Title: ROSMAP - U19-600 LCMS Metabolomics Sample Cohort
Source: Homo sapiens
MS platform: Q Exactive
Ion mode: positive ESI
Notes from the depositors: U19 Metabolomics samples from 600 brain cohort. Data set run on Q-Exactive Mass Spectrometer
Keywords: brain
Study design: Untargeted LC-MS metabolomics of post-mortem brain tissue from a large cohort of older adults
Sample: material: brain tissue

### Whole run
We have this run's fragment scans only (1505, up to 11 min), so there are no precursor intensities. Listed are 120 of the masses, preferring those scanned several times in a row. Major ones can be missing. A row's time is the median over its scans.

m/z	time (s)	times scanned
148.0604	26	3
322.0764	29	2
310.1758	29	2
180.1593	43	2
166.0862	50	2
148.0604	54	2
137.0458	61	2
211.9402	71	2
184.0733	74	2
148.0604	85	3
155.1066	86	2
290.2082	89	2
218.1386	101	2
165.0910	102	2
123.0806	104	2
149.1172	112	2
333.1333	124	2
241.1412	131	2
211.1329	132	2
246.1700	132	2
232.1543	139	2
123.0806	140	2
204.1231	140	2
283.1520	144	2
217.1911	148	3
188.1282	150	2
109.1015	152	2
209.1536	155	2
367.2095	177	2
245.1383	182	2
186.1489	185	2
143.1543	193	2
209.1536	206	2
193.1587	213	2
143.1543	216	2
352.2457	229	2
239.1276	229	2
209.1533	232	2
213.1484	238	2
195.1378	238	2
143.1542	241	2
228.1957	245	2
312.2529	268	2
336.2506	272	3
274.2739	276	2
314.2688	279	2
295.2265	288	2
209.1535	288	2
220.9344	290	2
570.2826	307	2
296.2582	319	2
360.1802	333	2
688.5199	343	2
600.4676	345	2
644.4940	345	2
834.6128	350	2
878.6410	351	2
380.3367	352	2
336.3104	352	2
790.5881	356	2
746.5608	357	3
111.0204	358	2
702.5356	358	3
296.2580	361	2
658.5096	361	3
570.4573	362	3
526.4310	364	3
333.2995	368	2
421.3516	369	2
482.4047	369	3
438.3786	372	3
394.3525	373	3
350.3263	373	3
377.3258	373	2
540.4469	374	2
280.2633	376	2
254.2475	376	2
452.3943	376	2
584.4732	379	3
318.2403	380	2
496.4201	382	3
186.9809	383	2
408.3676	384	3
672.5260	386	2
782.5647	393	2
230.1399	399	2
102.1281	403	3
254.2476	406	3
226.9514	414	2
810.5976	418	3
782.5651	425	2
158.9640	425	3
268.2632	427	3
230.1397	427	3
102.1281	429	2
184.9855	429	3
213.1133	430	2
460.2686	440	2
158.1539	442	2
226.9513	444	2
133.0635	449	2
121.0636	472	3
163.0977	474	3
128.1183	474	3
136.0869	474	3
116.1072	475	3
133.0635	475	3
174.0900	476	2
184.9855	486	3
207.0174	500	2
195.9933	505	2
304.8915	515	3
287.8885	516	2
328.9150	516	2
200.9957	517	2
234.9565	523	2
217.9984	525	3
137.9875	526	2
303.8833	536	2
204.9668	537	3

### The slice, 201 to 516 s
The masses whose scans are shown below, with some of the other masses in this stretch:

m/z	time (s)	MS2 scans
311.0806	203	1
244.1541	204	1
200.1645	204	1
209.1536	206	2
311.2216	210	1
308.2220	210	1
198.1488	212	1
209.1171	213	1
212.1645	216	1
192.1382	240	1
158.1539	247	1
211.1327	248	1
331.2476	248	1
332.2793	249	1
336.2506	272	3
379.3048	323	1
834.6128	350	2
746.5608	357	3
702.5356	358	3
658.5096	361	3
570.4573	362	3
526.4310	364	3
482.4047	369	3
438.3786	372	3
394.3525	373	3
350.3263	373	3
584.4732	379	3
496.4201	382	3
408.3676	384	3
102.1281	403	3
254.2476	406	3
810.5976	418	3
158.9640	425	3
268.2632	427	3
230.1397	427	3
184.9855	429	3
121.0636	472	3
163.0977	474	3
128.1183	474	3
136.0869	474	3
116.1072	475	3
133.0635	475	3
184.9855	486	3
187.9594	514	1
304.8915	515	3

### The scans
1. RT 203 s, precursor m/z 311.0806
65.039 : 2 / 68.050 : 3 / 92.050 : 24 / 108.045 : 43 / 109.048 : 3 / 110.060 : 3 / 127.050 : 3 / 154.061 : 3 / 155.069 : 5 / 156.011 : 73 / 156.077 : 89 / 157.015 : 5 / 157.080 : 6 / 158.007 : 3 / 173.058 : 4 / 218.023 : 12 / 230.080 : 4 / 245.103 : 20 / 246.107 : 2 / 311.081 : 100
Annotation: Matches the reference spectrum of Sulfadimethoxine. Formula C12H14N4O4S, ion [M+H]+, structure COc1cc(NS(=O)(=O)c2ccc(N)cc2)nc(OC)n1. The spectrum does not separate it from Sulfadoxine (COc1ncnc(NS(=O)(=O)c2ccc(N)cc2)c1OC). Compound class: Benzene and substituted derivatives.
Peak assignments:
65.039: C5H5+
68.050: C4H6N+
92.050: C6H6N+
108.045: C6H6NO+
110.060: C6H8NO+
127.050: C5H7N2O2+
154.061: C6H8N3O2+
156.011: C6H6NO2S+
156.077: C6H10N3O2+
218.023: C6H8N3O4S+
245.103: C12H13N4O2+
311.081: C12H15N4O4S+ precursor

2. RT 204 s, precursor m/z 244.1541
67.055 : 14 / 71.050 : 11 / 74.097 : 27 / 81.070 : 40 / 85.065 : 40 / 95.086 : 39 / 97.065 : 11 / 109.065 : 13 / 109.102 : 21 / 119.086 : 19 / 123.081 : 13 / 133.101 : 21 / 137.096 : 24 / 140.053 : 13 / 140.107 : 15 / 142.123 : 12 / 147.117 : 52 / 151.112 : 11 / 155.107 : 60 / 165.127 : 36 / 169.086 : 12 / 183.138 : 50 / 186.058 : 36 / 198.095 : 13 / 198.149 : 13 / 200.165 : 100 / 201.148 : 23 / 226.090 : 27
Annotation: The ion is C12H22NO4+.
Peak assignments:
67.055: C5H7+
71.050: C4H7O+
74.097: C4H12N+
81.070: C6H9+
85.065: C5H9O+
95.086: C7H11+
97.065: C6H9O+
109.065: C7H9O+
109.102: C8H13+
119.086: C9H11+
123.081: C8H11O+
133.101: C10H13+
137.096: C9H13O+
140.107: C8H14NO+
142.123: C8H16NO+
147.117: C11H15+
151.112: C10H15O+
155.107: C9H15O2+
165.127: C11H17O+
169.086: C9H13O3+
183.138: C11H19O2+
198.149: C11H20NO2+
200.165: C11H22NO2+
201.148: C11H21O3+

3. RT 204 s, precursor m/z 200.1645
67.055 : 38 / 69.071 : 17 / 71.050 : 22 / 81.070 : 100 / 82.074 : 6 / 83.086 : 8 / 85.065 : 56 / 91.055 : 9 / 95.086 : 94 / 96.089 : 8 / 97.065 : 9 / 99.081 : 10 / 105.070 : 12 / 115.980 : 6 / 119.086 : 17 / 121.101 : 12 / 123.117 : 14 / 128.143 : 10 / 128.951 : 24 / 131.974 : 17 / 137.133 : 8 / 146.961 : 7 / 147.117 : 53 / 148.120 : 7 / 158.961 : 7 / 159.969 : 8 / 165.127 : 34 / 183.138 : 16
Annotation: The ion is C11H22NO2+.
Peak assignments:
67.055: C5H7+
69.071: C5H9+
71.050: C4H7O+
81.070: C6H9+
83.086: C6H11+
85.065: C5H9O+
91.055: C7H7+
95.086: C7H11+
97.065: C6H9O+
99.081: C6H11O+
105.070: C8H9+
119.086: C9H11+
121.101: C9H13+
123.117: C9H15+
137.133: C10H17+
147.117: C11H15+
165.127: C11H17O+
183.138: C11H19O2+

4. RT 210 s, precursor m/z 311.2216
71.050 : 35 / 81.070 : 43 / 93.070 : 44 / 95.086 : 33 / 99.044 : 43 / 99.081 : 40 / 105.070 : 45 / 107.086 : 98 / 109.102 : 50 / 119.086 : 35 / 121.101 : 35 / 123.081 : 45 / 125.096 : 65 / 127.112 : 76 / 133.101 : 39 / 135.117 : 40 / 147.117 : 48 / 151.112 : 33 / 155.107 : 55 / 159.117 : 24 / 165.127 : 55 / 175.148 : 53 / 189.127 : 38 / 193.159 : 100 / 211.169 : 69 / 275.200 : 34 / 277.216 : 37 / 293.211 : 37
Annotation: The ion is C18H31O4+.
Peak assignments:
71.050: C4H7O+
81.070: C6H9+
93.070: C7H9+
95.086: C7H11+
99.044: C5H7O2+
99.081: C6H11O+
105.070: C8H9+
107.086: C8H11+
109.102: C8H13+
119.086: C9H11+
121.101: C9H13+
123.081: C8H11O+
125.096: C8H13O+
127.112: C8H15O+
133.101: C10H13+
135.117: C10H15+
147.117: C11H15+
151.112: C10H15O+
155.107: C9H15O2+
159.117: C12H15+
165.127: C11H17O+
175.148: C13H19+
193.159: C13H21O+
211.169: C13H23O2+
275.200: C18H27O2+
293.211: C18H29O3+

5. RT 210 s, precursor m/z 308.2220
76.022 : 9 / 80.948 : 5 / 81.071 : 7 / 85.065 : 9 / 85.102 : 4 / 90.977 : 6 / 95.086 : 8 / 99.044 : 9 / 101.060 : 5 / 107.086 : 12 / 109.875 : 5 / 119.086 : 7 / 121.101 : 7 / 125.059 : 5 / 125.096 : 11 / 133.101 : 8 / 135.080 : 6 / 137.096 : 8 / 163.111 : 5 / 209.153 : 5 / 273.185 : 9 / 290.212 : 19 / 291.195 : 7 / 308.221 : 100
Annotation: The ion is C18H30NO3+.
Peak assignments:
81.071: C6H9+
85.065: C5H9O+
85.102: C6H13+
95.086: C7H11+
99.044: C5H7O2+
101.060: C5H9O2+
107.086: C8H11+
119.086: C9H11+
121.101: C9H13+
125.059: C7H9O2+
125.096: C8H13O+
133.101: C10H13+
135.080: C9H11O+
137.096: C9H13O+
163.111: C11H15O+
273.185: C18H25O2+
290.212: C18H28NO2+
308.221: C18H30NO3+ precursor

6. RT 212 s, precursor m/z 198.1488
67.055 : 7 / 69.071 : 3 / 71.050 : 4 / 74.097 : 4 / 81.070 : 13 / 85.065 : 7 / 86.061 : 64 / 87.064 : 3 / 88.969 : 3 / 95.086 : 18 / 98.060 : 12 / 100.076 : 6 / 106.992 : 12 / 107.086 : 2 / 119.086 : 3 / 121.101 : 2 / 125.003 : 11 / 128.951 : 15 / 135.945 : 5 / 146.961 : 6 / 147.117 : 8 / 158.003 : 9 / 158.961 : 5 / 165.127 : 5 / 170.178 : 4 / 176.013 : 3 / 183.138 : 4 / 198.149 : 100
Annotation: The ion is C11H20NO2+.
Peak assignments:
67.055: C5H7+
69.071: C5H9+
71.050: C4H7O+
74.097: C4H12N+
81.070: C6H9+
85.065: C5H9O+
86.061: C4H8NO+
95.086: C7H11+
98.060: C5H8NO+
100.076: C5H10NO+
119.086: C9H11+
198.149: C11H20NO2+ precursor

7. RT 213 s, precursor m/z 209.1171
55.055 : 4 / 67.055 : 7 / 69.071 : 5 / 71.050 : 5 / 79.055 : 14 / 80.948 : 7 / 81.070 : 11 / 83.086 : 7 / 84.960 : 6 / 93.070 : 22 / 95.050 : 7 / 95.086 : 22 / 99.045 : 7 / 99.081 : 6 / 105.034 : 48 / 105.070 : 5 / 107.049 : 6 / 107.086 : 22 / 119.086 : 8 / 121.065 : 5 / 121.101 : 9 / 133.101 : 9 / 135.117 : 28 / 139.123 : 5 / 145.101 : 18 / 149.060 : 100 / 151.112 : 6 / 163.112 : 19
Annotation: The ion is C12H17O3+.
Peak assignments:
55.055: C4H7+
67.055: C5H7+
69.071: C5H9+
71.050: C4H7O+
79.055: C6H7+
81.070: C6H9+
83.086: C6H11+
93.070: C7H9+
95.050: C6H7O+
95.086: C7H11+
99.045: C5H7O2+
99.081: C6H11O+
105.034: C7H5O+
105.070: C8H9+
107.049: C7H7O+
107.086: C8H11+
119.086: C9H11+
121.065: C8H9O+
121.101: C9H13+
133.101: C10H13+
135.117: C10H15+
145.101: C11H13+
149.060: C9H9O2+
151.112: C10H15O+
163.112: C11H15O+

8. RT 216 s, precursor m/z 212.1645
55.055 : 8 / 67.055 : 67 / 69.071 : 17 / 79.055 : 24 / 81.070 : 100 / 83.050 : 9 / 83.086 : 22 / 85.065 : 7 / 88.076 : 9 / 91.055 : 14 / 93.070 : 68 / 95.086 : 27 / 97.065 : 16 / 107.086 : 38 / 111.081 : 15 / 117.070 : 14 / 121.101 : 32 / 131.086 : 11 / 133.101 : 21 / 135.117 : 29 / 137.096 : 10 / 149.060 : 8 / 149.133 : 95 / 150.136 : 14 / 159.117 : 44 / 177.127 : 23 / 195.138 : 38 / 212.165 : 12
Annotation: The ion is C12H22NO2+.
Peak assignments:
55.055: C4H7+
67.055: C5H7+
69.071: C5H9+
79.055: C6H7+
81.070: C6H9+
83.050: C5H7O+
83.086: C6H11+
85.065: C5H9O+
88.076: C4H10NO+
91.055: C7H7+
93.070: C7H9+
95.086: C7H11+
97.065: C6H9O+
107.086: C8H11+
111.081: C7H11O+
117.070: C9H9+
121.101: C9H13+
131.086: C10H11+
133.101: C10H13+
135.117: C10H15+
137.096: C9H13O+
149.133: C11H17+
159.117: C12H15+
177.127: C12H17O+
195.138: C12H19O2+
212.165: C12H22NO2+ precursor

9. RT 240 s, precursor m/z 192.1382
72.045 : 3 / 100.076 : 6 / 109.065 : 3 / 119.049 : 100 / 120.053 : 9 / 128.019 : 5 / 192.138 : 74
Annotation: The ion is C12H18NO+.
Peak assignments:
100.076: C5H10NO+
119.049: C8H7O+
192.138: C12H18NO+ precursor

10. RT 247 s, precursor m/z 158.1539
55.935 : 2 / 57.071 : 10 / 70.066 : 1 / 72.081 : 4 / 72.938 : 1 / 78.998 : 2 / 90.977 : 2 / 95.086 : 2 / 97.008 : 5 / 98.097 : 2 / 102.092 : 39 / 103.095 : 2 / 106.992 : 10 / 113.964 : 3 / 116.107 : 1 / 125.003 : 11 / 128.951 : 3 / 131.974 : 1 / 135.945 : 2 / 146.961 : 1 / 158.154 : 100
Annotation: The ion is C9H20NO+.
Peak assignments:
57.071: C4H9+
72.081: C4H10N+
95.086: C7H11+
98.097: C6H12N+
102.092: C5H12NO+
158.154: C9H20NO+ precursor

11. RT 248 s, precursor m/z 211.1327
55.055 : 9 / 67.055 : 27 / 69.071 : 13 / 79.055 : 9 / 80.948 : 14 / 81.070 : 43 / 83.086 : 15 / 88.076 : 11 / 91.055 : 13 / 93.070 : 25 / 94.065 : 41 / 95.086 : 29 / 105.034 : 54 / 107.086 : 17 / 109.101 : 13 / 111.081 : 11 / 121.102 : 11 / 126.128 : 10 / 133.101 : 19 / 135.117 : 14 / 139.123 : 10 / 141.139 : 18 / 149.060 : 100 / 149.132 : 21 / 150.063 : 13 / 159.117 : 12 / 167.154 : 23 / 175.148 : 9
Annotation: The ion is C12H19O3+.
Peak assignments:
55.055: C4H7+
67.055: C5H7+
69.071: C5H9+
79.055: C6H7+
81.070: C6H9+
83.086: C6H11+
91.055: C7H7+
93.070: C7H9+
95.086: C7H11+
105.034: C7H5O+
107.086: C8H11+
109.101: C8H13+
111.081: C7H11O+
121.102: C9H13+
133.101: C10H13+
135.117: C10H15+
149.060: C9H9O2+
149.132: C11H17+

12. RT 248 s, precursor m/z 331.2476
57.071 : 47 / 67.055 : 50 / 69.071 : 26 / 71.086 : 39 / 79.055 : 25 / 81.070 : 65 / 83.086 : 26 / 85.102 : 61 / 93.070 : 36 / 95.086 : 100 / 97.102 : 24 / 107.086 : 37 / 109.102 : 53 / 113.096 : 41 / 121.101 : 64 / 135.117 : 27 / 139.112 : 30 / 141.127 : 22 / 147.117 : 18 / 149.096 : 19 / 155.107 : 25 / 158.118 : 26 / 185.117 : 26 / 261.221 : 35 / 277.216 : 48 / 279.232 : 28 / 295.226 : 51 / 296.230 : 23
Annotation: Likely formula C18H34O5 ([M+H]+, ion C18H35O5+).
Peak assignments:
57.071: C4H9+
67.055: C5H7+
69.071: C5H9+
71.086: C5H11+
79.055: C6H7+
81.070: C6H9+
83.086: C6H11+
85.102: C6H13+
93.070: C7H9+
95.086: C7H11+
97.102: C7H13+
107.086: C8H11+
109.102: C8H13+
113.096: C7H13O+
121.101: C9H13+
135.117: C10H15+
139.112: C9H15O+
141.127: C9H17O+
147.117: C11H15+
149.096: C10H13O+
155.107: C9H15O2+
185.117: C10H17O3+
277.216: C18H29O2+

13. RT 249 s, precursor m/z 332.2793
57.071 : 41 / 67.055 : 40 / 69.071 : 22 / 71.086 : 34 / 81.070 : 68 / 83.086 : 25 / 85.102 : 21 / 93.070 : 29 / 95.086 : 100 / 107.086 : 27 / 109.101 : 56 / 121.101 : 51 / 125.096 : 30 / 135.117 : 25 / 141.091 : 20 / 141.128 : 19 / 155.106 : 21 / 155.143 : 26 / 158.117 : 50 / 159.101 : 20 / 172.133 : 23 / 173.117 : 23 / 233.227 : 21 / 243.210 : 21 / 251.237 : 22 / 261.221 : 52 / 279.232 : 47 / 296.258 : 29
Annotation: The ion is C18H38NO4+.
Peak assignments:
57.071: C4H9+
67.055: C5H7+
69.071: C5H9+
71.086: C5H11+
81.070: C6H9+
83.086: C6H11+
85.102: C6H13+
93.070: C7H9+
95.086: C7H11+
107.086: C8H11+
109.101: C8H13+
121.101: C9H13+
125.096: C8H13O+
135.117: C10H15+
141.091: C8H13O2+
141.128: C9H17O+
155.106: C9H15O2+
155.143: C10H19O+
158.117: C8H16NO2+
159.101: C8H15O3+
172.133: C9H18NO2+
173.117: C9H17O3+
233.227: C17H29+
251.237: C17H31O+
261.221: C18H29O+
279.232: C18H31O2+

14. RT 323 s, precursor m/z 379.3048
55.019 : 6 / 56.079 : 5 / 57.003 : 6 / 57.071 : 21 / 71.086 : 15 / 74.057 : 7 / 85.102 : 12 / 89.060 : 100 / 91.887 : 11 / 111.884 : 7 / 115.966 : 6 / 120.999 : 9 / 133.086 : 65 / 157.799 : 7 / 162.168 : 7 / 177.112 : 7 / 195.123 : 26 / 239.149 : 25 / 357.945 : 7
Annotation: Tentatively 2-[2-[2-[2-(2-decoxyethoxy)ethoxy]ethoxy]ethoxy]ethanol, CCCCCCCCCCOCCOCCOCCOCCOCCO or a related isomer (C20H42O6, [M+H]+). Class: Organooxygen compounds.
Peak assignments:
55.019: C3H3O+
57.071: C4H9+
71.086: C5H11+
85.102: C6H13+
89.060: C4H9O2+
133.086: C6H13O3+
177.112: C8H17O4+
195.123: C8H19O5+
239.149: C10H23O6+

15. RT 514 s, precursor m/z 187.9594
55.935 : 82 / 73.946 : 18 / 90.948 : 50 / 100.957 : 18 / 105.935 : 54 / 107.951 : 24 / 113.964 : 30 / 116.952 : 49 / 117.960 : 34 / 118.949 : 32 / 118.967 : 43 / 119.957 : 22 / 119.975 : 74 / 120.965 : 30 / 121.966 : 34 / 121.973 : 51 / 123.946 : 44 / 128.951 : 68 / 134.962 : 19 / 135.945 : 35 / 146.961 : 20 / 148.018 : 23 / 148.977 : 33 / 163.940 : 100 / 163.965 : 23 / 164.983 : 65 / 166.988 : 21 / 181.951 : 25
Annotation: Likely inorganic or metal-containing ion.

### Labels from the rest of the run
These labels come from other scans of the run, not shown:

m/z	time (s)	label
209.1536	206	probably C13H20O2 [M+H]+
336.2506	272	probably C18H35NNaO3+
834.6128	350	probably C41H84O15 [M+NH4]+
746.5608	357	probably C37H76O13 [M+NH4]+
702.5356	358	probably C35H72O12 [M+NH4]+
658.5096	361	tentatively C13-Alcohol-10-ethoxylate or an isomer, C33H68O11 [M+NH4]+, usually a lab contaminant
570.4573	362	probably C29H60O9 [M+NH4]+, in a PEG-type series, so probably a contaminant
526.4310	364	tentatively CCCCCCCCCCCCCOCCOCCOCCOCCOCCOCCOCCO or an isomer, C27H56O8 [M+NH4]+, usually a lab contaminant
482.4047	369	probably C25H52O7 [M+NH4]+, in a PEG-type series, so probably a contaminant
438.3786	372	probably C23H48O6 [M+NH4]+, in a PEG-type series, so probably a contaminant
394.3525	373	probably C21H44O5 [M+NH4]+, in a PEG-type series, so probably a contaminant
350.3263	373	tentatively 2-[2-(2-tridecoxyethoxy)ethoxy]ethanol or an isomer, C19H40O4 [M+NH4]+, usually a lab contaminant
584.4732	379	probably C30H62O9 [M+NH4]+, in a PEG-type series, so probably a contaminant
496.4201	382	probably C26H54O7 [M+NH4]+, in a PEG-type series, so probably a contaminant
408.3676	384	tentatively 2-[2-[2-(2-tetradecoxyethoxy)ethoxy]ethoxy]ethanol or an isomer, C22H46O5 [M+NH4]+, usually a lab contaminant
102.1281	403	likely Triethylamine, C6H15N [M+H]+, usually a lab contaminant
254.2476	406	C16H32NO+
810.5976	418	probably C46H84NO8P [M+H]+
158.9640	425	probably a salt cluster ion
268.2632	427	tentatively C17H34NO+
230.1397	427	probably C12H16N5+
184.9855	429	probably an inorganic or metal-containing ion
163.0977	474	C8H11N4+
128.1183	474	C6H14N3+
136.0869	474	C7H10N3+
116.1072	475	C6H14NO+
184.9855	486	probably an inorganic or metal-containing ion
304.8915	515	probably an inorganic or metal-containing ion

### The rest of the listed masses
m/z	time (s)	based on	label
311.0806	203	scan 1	putatively Sulfadimethoxine or an isomer, C12H14N4O4S [M+H]+, often an added standard
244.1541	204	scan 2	C12H22NO4+
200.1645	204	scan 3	C11H22NO2+
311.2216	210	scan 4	C18H31O4+
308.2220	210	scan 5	C18H30NO3+
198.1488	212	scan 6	C11H20NO2+
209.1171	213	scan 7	C12H17O3+
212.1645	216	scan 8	C12H22NO2+
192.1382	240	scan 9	C12H18NO+
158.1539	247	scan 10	C9H20NO+
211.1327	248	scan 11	C12H19O3+
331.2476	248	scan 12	probably C18H34O5 [M+H]+
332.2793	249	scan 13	C18H38NO4+
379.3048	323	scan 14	tentatively 2-[2-[2-[2-(2-decoxyethoxy)ethoxy]ethoxy]ethoxy]ethanol or an isomer, C20H42O6 [M+H]+, usually a lab contaminant
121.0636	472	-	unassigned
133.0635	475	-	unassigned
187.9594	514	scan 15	probably an inorganic or metal-containing ion